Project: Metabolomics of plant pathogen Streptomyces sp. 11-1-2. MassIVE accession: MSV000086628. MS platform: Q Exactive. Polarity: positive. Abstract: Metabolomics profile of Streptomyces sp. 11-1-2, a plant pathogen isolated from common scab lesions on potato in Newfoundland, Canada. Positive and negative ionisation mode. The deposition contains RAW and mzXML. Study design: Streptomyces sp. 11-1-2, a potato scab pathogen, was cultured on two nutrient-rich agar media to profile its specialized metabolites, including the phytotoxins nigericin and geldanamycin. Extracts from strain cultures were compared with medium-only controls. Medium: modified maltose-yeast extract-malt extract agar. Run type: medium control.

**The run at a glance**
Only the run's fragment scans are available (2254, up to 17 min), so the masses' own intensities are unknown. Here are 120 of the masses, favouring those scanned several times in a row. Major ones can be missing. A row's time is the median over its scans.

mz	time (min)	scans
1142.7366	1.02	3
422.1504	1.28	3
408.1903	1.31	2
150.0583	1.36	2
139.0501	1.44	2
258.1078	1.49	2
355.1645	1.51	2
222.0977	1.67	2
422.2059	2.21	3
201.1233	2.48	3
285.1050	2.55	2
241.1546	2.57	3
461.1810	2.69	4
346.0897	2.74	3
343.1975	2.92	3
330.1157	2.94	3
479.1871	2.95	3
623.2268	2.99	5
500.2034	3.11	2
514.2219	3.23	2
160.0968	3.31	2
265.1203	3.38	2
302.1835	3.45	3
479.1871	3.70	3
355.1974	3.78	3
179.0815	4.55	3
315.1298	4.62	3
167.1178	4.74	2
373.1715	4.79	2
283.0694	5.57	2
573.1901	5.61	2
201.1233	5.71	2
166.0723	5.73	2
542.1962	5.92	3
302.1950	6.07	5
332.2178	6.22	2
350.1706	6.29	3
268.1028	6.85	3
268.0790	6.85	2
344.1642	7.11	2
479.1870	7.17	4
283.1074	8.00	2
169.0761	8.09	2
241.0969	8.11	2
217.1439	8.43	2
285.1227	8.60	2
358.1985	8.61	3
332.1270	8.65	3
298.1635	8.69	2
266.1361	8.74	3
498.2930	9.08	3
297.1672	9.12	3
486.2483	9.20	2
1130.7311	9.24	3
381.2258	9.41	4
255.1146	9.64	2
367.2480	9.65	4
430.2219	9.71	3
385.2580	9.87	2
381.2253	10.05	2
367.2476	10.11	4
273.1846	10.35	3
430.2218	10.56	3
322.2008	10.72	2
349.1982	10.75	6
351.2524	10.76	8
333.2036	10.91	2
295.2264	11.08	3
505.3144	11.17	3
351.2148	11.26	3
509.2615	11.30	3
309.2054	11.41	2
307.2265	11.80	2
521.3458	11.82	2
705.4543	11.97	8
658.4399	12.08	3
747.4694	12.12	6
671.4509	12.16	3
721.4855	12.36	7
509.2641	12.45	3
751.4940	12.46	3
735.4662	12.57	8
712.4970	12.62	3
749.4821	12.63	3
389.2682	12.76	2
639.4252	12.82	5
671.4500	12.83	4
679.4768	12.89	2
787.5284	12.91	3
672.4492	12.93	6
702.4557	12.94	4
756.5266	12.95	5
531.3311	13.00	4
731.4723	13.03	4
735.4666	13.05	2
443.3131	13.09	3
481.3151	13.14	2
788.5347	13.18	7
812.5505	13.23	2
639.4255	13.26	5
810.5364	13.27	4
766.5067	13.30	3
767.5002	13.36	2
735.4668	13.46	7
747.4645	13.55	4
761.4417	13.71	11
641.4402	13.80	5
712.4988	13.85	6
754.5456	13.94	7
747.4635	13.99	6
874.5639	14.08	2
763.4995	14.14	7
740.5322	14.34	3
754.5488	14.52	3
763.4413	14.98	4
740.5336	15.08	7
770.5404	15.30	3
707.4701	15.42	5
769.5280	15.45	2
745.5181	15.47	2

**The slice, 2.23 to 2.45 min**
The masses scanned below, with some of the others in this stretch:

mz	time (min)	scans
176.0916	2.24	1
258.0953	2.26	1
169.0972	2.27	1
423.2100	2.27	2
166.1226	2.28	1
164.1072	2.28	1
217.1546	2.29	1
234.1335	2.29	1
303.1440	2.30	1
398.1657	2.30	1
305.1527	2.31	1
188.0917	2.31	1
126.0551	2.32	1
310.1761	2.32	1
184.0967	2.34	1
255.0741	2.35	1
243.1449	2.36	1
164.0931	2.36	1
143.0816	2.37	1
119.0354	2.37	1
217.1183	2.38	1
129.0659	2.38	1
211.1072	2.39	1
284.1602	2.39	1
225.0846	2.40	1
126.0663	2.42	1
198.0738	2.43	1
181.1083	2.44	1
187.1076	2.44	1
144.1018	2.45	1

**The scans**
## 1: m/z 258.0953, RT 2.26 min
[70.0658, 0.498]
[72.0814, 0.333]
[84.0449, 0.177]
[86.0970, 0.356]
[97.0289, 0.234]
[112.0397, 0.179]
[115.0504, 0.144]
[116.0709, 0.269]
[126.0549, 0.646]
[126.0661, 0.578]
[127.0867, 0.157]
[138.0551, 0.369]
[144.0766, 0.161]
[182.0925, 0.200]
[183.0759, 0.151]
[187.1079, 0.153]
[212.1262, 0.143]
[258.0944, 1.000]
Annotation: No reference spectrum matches. No confident formula. Small ions: 127.0867 C6H11N2O+, 126.0661 C5H8N3O+, 126.0549 C6H8NO2+, 116.0709 C5H10NO2+, 115.0504 C4H7N2O2+, 86.0970 C5H12N+, 84.0449 C4H6NO+. Commonly read as 86.0970 (leucine or isoleucine immonium), 84.0449 (glutamate or glutamine fragment), though other structures fit.

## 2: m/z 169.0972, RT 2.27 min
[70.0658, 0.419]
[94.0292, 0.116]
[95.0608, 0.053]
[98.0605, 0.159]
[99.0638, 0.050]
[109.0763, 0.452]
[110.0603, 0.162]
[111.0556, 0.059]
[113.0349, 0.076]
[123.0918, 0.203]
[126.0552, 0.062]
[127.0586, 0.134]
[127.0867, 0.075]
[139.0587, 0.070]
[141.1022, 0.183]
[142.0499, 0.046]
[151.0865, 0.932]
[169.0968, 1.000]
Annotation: Composition C8H13N2O2+; not identified further. Estimated probability 1.00.
Peak assignments: 169.0968: C8H13N2O2+ precursor; 151.0865: C8H11N2O+ loss of H2O; 141.1022: C7H13N2O+ loss of CO; 127.0867: C6H11N2O+ loss of C2H2O; 126.0552: C6H8NO2+ loss of C2H5N; 123.0918: C7H11N2+ loss of CH2O2; 113.0349: C4H5N2O2+ loss of C4H8; 111.0556: C5H7N2O+ loss of C3H6O; 110.0603: C6H8NO+ loss of C2H5NO; 109.0763: C6H9N2+ loss of C2H4O2; 98.0605: C5H8NO+ loss of C3H5NO; 95.0608: C5H7N2+ loss of C3H6O2; 94.0292: C5H4NO+ loss of C3H9NO; 70.0658: C4H8N+ loss of C4H5NO2

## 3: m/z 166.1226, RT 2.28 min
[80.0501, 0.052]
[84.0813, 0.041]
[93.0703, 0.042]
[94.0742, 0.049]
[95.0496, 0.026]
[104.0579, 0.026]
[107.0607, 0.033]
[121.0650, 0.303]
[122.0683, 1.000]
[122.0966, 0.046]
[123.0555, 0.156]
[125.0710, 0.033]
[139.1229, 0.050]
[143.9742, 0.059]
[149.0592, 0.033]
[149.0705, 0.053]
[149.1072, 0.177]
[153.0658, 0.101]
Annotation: Tentative composition C10H16NO+. Some main peaks are unassigned, so the spectrum may be mixed.

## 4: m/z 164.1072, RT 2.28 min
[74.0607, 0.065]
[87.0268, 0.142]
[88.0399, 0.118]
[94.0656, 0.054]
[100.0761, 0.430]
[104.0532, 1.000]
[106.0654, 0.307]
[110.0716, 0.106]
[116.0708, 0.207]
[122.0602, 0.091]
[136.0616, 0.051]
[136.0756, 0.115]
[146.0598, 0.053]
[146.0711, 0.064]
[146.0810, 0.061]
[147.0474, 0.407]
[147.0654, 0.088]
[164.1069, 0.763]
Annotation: Tentative composition C10H14NO+. This spectrum alone may not be enough to confirm it.

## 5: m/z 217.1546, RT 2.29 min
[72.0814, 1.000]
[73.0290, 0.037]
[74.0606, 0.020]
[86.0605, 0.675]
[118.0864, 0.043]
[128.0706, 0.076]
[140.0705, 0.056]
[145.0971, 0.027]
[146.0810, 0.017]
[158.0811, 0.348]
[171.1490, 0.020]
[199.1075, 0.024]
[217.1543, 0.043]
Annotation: Likely formula C10H20N2O3 ([M+H]+, ion C10H21N2O3+). Estimated probability 0.97. Likely class: Carboxylic acids and derivatives.
Peak assignments: 217.1543: C10H21N2O3+ precursor; 158.0811: C7H12NO3+ loss of C3H9N; 140.0705: C7H10NO2+; 128.0706: C6H10NO2+ loss of C4H11NO; 118.0864: C5H12NO2+ loss of C5H9NO; 86.0605: C4H8NO+; 72.0814: C4H10N+

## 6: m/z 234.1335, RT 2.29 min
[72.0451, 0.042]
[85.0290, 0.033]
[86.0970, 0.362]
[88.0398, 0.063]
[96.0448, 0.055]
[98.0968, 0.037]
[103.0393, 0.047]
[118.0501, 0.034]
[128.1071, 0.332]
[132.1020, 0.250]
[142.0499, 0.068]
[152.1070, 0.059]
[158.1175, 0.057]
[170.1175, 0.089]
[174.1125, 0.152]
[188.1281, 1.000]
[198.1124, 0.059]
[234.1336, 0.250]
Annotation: Likely formula C10H19NO5 ([M+H]+, ion C10H20NO5+). Estimated probability 0.97.
Ranked candidates for C10H19NO5 [M+H]+: CC(C)CC(NCC(O)CC(=O)O)C(=O)O (in silico), p=0.16; CC(C)CC(NCCC(O)C(=O)O)C(=O)O, p=0.11; something else, p=0.73
Peak assignments: 234.1336: C10H20NO5+ precursor; 198.1124: C10H16NO3+ loss of 2 H2O; 188.1281: C9H18NO3+ loss of CH2O2; 174.1125: C8H16NO3+ loss of C2H4O2; 170.1175: C9H16NO2+ loss of CH2O2 + H2O; 158.1175: C8H16NO2+ loss of C2H4O3; 152.1070: C9H14NO+; 132.1020: C6H14NO2+; 128.1071: C7H14NO+; 103.0393: C4H7O3+; 96.0448: C5H6NO+; 88.0398: C3H6NO2+; 86.0970: C5H12N+; 72.0451: C3H6NO+

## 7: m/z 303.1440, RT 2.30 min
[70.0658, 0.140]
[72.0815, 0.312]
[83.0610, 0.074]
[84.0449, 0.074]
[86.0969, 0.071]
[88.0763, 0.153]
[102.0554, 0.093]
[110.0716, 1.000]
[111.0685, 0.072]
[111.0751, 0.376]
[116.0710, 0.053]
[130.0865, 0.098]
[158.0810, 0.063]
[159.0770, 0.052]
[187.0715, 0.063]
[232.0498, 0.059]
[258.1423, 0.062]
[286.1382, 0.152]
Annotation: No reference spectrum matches. No confident formula. Small ions: 159.0770 C6H11N2O3+, 158.0810 C7H12NO3+, 130.0865 C6H12NO2+, 116.0710 C5H10NO2+, 110.0716 C5H8N3+, 102.0554 C4H8NO2+, 88.0763 C4H10NO+, 86.0969 C5H12N+, 84.0449 C4H6NO+. Commonly read as 110.0716 (histidine immonium), though other structures fit.

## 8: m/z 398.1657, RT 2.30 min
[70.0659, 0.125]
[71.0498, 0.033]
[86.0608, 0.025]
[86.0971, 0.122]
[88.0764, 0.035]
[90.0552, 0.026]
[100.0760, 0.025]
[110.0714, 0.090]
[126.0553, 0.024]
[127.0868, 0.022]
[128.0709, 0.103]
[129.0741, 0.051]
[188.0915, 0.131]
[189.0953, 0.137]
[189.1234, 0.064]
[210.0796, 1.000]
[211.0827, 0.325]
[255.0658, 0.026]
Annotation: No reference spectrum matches. No confident formula. Small ions: 128.0709 C6H10NO2+, 110.0714 C5H8N3+.

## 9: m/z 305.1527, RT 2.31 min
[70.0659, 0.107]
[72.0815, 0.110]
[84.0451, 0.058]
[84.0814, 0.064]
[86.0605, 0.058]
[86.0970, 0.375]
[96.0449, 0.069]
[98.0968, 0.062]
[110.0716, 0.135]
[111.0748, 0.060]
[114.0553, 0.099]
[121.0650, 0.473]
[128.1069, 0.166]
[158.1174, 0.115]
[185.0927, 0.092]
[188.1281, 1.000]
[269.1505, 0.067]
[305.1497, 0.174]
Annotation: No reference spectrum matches. Formula candidates: C13H25N2O4S+ 0.51. If right, neutral C13H24N2O4S, [M+H]+. If C13H25N2O4S+: assigned product ions: 269.1505 C13H21N2O4+, 188.1281 C9H18NO3+, 185.0927 C8H13N2O3+, 158.1174 C8H16NO2+, 128.1069 C7H14NO+, 121.0650 C8H9O+, 114.0553 C5H8NO2+, 98.0968 C6H12N+, 96.0449 C5H6NO+, 86.0970 C5H12N+, 86.0605 C4H8NO+, 84.0814 C5H10N+, 84.0451 C4H6NO+, 72.0815 C4H10N+, 70.0659 C4H8N+.

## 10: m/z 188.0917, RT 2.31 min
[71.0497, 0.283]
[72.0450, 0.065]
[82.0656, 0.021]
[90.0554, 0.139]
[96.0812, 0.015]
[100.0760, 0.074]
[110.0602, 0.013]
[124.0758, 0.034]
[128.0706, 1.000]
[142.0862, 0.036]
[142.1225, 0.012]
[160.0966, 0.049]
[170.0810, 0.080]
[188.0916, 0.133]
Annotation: Likely formula C8H13NO4 ([M+H]+, ion C8H14NO4+). Estimated probability 0.75.
Peak assignments: 188.0916: C8H14NO4+ precursor; 170.0810: C8H12NO3+ loss of H2O; 160.0966: C7H14NO3+ loss of CO; 128.0706: C6H10NO2+ loss of C2H4O2; 100.0760: C5H10NO+ loss of C3H4O3; 90.0554: C3H8NO2+ loss of C5H6O2; 72.0450: C3H6NO+; 71.0497: C4H7O+

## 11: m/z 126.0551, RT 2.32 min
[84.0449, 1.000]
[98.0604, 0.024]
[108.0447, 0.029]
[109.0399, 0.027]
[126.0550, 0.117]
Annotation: Composition C6H8NO2+; not identified further. Estimated probability 0.94.
Peak assignments: 126.0550: C6H8NO2+ precursor; 84.0449: C4H6NO+ loss of C2H2O

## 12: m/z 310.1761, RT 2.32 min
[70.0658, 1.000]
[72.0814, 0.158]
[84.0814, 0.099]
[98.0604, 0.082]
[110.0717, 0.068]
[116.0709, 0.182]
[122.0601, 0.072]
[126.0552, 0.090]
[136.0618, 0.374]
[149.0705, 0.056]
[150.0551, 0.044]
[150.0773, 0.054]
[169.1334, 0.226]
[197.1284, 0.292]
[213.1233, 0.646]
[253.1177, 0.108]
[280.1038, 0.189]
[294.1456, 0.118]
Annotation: Likely formula C15H23N3O4 ([M+H]+, ion C15H24N3O4+). Estimated probability 0.96.
Peak assignments: 294.1456: C14H20N3O4+ loss of CH4; 253.1177: C12H17N2O4+ loss of C3H7N; 213.1233: C10H17N2O3+ loss of C5H7NO; 197.1284: C10H17N2O2+; 169.1334: C9H17N2O+; 150.0773: C5H12NO4+; 150.0551: C8H8NO2+; 149.0705: C8H9N2O+; 126.0552: C6H8NO2+; 122.0601: C7H8NO+; 116.0709: C5H10NO2+; 110.0717: C5H8N3+; 98.0604: C5H8NO+; 84.0814: C5H10N+; 72.0814: C4H10N+; 70.0658: C4H8N+

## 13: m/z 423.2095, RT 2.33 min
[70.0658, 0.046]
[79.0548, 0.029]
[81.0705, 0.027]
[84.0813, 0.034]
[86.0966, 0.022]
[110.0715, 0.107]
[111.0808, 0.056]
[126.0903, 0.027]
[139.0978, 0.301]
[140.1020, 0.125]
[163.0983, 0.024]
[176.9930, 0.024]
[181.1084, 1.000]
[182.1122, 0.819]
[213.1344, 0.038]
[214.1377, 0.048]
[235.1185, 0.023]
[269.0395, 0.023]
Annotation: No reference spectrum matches. No confident formula. Small ions: 139.0978 C6H11N4+, 111.0808 C7H11O+, 110.0715 C5H8N3+.

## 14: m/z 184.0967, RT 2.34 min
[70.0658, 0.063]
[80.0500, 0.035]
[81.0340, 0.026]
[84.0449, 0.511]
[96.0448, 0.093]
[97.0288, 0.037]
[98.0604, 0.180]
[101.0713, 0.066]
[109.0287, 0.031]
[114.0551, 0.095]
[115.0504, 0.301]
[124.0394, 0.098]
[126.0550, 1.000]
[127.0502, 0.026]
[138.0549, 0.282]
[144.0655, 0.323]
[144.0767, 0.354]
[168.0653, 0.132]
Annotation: Composition C9H14NO3+; not identified further. Estimated probability 0.99.
Peak assignments: 168.0653: C8H10NO3+ loss of CH4; 144.0655: C6H10NO3+ loss of C3H4; 138.0549: C7H8NO2+ loss of C2H6O; 126.0550: C6H8NO2+ loss of C3H6O; 124.0394: C6H6NO2+ loss of C3H8O; 114.0551: C5H8NO2+ loss of C4H6O; 98.0604: C5H8NO+ loss of C4H6O2; 96.0448: C5H6NO+ loss of C4H8O2; 84.0449: C4H6NO+; 70.0658: C4H8N+

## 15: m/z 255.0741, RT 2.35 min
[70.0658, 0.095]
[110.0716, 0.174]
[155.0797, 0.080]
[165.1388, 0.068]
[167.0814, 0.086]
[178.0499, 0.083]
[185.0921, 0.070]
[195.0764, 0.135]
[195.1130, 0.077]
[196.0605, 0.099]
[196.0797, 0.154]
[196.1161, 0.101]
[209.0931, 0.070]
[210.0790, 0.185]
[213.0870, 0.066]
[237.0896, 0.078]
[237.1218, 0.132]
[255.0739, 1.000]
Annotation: Tentative composition C9H16KN2O4+. This ion alone may not settle the call.

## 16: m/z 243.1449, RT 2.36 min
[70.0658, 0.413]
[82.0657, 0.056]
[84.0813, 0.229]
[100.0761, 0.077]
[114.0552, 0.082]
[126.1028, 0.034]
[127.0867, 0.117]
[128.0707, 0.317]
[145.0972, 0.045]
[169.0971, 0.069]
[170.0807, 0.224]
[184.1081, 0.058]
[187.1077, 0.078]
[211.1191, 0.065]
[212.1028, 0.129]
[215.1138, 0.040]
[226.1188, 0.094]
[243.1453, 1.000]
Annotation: Tentative composition C10H19N4O3+. Estimated probability 0.79.
Peak assignments: 243.1453: C10H19N4O3+ precursor; 226.1188: C10H16N3O3+ loss of NH3; 215.1138: C8H15N4O3+ loss of C2H4; 212.1028: C9H14N3O3+ loss of CH5N; 211.1191: C9H15N4O2+ loss of CH4O; 187.1077: C8H15N2O3+ loss of C2H4N2; 184.1081: C8H14N3O2+ loss of C2H5NO; 170.0807: C8H12NO3+ loss of C2H7N3; 169.0971: C8H13N2O2+ loss of C2H6N2O; 145.0972: C6H13N2O2+ loss of C4H6N2O; 128.0707: C6H10NO2+; 127.0867: C6H11N2O+; 126.1028: C6H12N3+; 114.0552: C5H8NO2+; 100.0761: C5H10NO+; 84.0813: C5H10N+; 82.0657: C5H8N+; 70.0658: C4H8N+

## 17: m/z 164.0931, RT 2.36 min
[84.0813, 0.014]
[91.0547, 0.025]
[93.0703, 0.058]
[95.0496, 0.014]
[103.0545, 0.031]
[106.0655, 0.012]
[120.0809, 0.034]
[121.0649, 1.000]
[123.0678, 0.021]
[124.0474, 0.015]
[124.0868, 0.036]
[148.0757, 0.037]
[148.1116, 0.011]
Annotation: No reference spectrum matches. No confident formula. Small ions: 121.0649 C8H9O+, 93.0703 C7H9+.

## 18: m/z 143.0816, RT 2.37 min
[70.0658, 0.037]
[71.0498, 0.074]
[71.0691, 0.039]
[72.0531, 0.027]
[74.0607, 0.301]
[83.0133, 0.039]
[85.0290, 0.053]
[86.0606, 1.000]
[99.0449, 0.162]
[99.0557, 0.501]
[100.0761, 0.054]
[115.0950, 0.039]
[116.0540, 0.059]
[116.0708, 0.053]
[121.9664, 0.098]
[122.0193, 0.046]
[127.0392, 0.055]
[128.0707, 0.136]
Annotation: Composition C6H11N2O2+; not identified further. Estimated probability 1.00.
Peak assignments: 116.0708: C5H10NO2+ loss of HCN; 100.0761: C5H10NO+ loss of HNCO; 99.0557: C4H7N2O+ loss of C2H4O; 99.0449: C5H7O2+ loss of CH4N2; 86.0606: C4H8NO+ loss of C2H3NO; 85.0290: C4H5O2+ loss of C2H6N2; 74.0607: C3H8NO+ loss of C3H3NO; 71.0498: C4H7O+ loss of C2H4N2O

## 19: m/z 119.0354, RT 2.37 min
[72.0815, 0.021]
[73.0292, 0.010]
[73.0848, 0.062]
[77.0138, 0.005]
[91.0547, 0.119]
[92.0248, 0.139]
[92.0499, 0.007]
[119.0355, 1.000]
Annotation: Tentative composition C5H3N4+. This ion alone may not settle the call.

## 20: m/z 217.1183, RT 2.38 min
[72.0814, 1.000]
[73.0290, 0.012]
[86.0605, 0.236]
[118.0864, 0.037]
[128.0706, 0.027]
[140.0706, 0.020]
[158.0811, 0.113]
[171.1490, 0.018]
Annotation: Likely formula C9H16N2O4 ([M+H]+, ion C9H17N2O4+). Estimated probability 0.85.
Ranked candidates for C9H16N2O4 [M+H]+: CC(=O)NCCCC(=O)NC(C)C(=O)O (in silico), p=0.16; something else, p=0.84
Peak assignments: 158.0811: C7H12NO3+ loss of C2H5NO; 86.0605: C4H8NO+; 72.0814: C4H10N+

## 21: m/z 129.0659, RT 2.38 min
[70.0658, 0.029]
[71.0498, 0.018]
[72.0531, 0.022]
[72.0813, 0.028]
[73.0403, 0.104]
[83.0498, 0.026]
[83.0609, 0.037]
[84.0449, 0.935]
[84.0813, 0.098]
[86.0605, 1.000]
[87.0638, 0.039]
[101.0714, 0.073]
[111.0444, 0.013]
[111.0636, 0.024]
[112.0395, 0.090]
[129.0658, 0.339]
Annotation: Composition C5H9N2O2+; not identified further. Estimated probability 1.00.
Ranked candidates: 5,6-dihydro thymine, CC1CNC(=O)NC1=O as [M+H]+, p=0.46; 2-methyl-2,5-dihydropyrazine-3,6-diol, CC1NC(=O)CNC1=O as [M+H]+, p=0.04; beta-Ureidoisobutyric acid, CC(CNC(N)=O)C(=O)O as [M+H-H2O]+, p=0.03; something else, p=0.47
Peak assignments: 129.0658: C5H9N2O2+ precursor; 112.0395: C5H6NO2+ loss of NH3; 101.0714: C4H9N2O+ loss of CO; 86.0605: C4H8NO+ loss of HNCO; 84.0449: C4H6NO+ loss of CH3NO; 73.0403: C2H5N2O+ loss of C3H4O

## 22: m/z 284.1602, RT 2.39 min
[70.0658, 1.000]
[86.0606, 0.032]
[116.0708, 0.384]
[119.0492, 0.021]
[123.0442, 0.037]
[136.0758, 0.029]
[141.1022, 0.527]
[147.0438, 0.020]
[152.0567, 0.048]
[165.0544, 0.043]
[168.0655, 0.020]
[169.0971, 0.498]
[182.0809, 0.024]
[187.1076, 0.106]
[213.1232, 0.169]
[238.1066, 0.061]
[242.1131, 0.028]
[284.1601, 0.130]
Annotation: Likely Ala-Pro-Pro, CC(N)C(=O)N1CCCC1C(=O)N1CCCC1C(=O)O or a close isomer (C13H21N3O4, [M+H]+). Estimated probability 0.76.
Peak assignments: 284.1601: C13H22N3O4+ precursor; 213.1232: C10H17N2O3+ loss of C3H5NO; 187.1076: C8H15N2O3+ loss of C5H7NO; 169.0971: C8H13N2O2+; 165.0544: C9H9O3+; 141.1022: C7H13N2O+; 116.0708: C5H10NO2+; 70.0658: C4H8N+

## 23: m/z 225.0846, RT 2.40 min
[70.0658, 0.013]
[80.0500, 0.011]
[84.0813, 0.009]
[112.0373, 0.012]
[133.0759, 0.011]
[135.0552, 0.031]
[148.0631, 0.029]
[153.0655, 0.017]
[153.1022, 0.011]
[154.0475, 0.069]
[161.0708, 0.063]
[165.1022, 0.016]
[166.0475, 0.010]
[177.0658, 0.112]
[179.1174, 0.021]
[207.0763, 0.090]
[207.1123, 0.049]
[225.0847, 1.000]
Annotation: Tentative composition C8H14N2NaO4+. This spectrum alone may not be enough to confirm it.

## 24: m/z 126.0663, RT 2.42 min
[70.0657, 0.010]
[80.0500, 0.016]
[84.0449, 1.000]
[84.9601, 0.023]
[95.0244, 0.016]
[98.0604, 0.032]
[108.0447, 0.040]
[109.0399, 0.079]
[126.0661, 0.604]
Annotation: Composition C5H8N3O+; not identified further. Estimated probability 1.00. Likely class: Diazines.
Peak assignments: 126.0661: C5H8N3O+ precursor; 109.0399: C5H5N2O+ loss of NH3; 84.0449: C4H6NO+ loss of CH2N2

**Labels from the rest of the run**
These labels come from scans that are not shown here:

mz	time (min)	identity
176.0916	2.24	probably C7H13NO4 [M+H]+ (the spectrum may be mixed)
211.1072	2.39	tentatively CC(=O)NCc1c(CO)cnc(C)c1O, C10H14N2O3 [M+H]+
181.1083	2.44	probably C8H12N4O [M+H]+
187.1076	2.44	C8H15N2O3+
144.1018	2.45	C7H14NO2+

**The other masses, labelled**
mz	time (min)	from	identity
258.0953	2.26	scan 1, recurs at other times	unlabelled (perhaps background, or a peak's tail)
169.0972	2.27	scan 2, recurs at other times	C8H13N2O2+ (perhaps background, or a peak's tail)
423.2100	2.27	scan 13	unlabelled
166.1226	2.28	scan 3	tentatively C10H16NO+ (the spectrum may be mixed)
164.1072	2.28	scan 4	tentatively C10H14NO+
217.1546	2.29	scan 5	probably C10H20N2O3 [M+H]+
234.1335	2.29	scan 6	probably C10H19NO5 [M+H]+
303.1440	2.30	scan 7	unlabelled
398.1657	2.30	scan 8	unlabelled
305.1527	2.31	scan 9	unlabelled
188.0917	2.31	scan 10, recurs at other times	probably C8H13NO4 [M+H]+ (perhaps background, or a peak's tail)
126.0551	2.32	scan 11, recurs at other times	C6H8NO2+ (perhaps background, or a peak's tail)
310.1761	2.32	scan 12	probably C15H23N3O4 [M+H]+
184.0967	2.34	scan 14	C9H14NO3+
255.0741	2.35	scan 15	tentatively C9H16KN2O4+
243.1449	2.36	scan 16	tentatively C10H19N4O3+
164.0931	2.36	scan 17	unlabelled
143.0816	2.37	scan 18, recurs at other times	C6H11N2O2+ (perhaps background, or a peak's tail)
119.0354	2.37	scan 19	tentatively C5H3N4+
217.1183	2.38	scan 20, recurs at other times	probably C9H16N2O4 [M+H]+ (perhaps background, or a peak's tail)
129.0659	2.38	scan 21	C5H9N2O2+
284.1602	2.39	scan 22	likely Ala-Pro-Pro or an isomer, C13H21N3O4 [M+H]+
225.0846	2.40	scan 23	tentatively C8H14N2NaO4+
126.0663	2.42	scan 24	C5H8N3O+
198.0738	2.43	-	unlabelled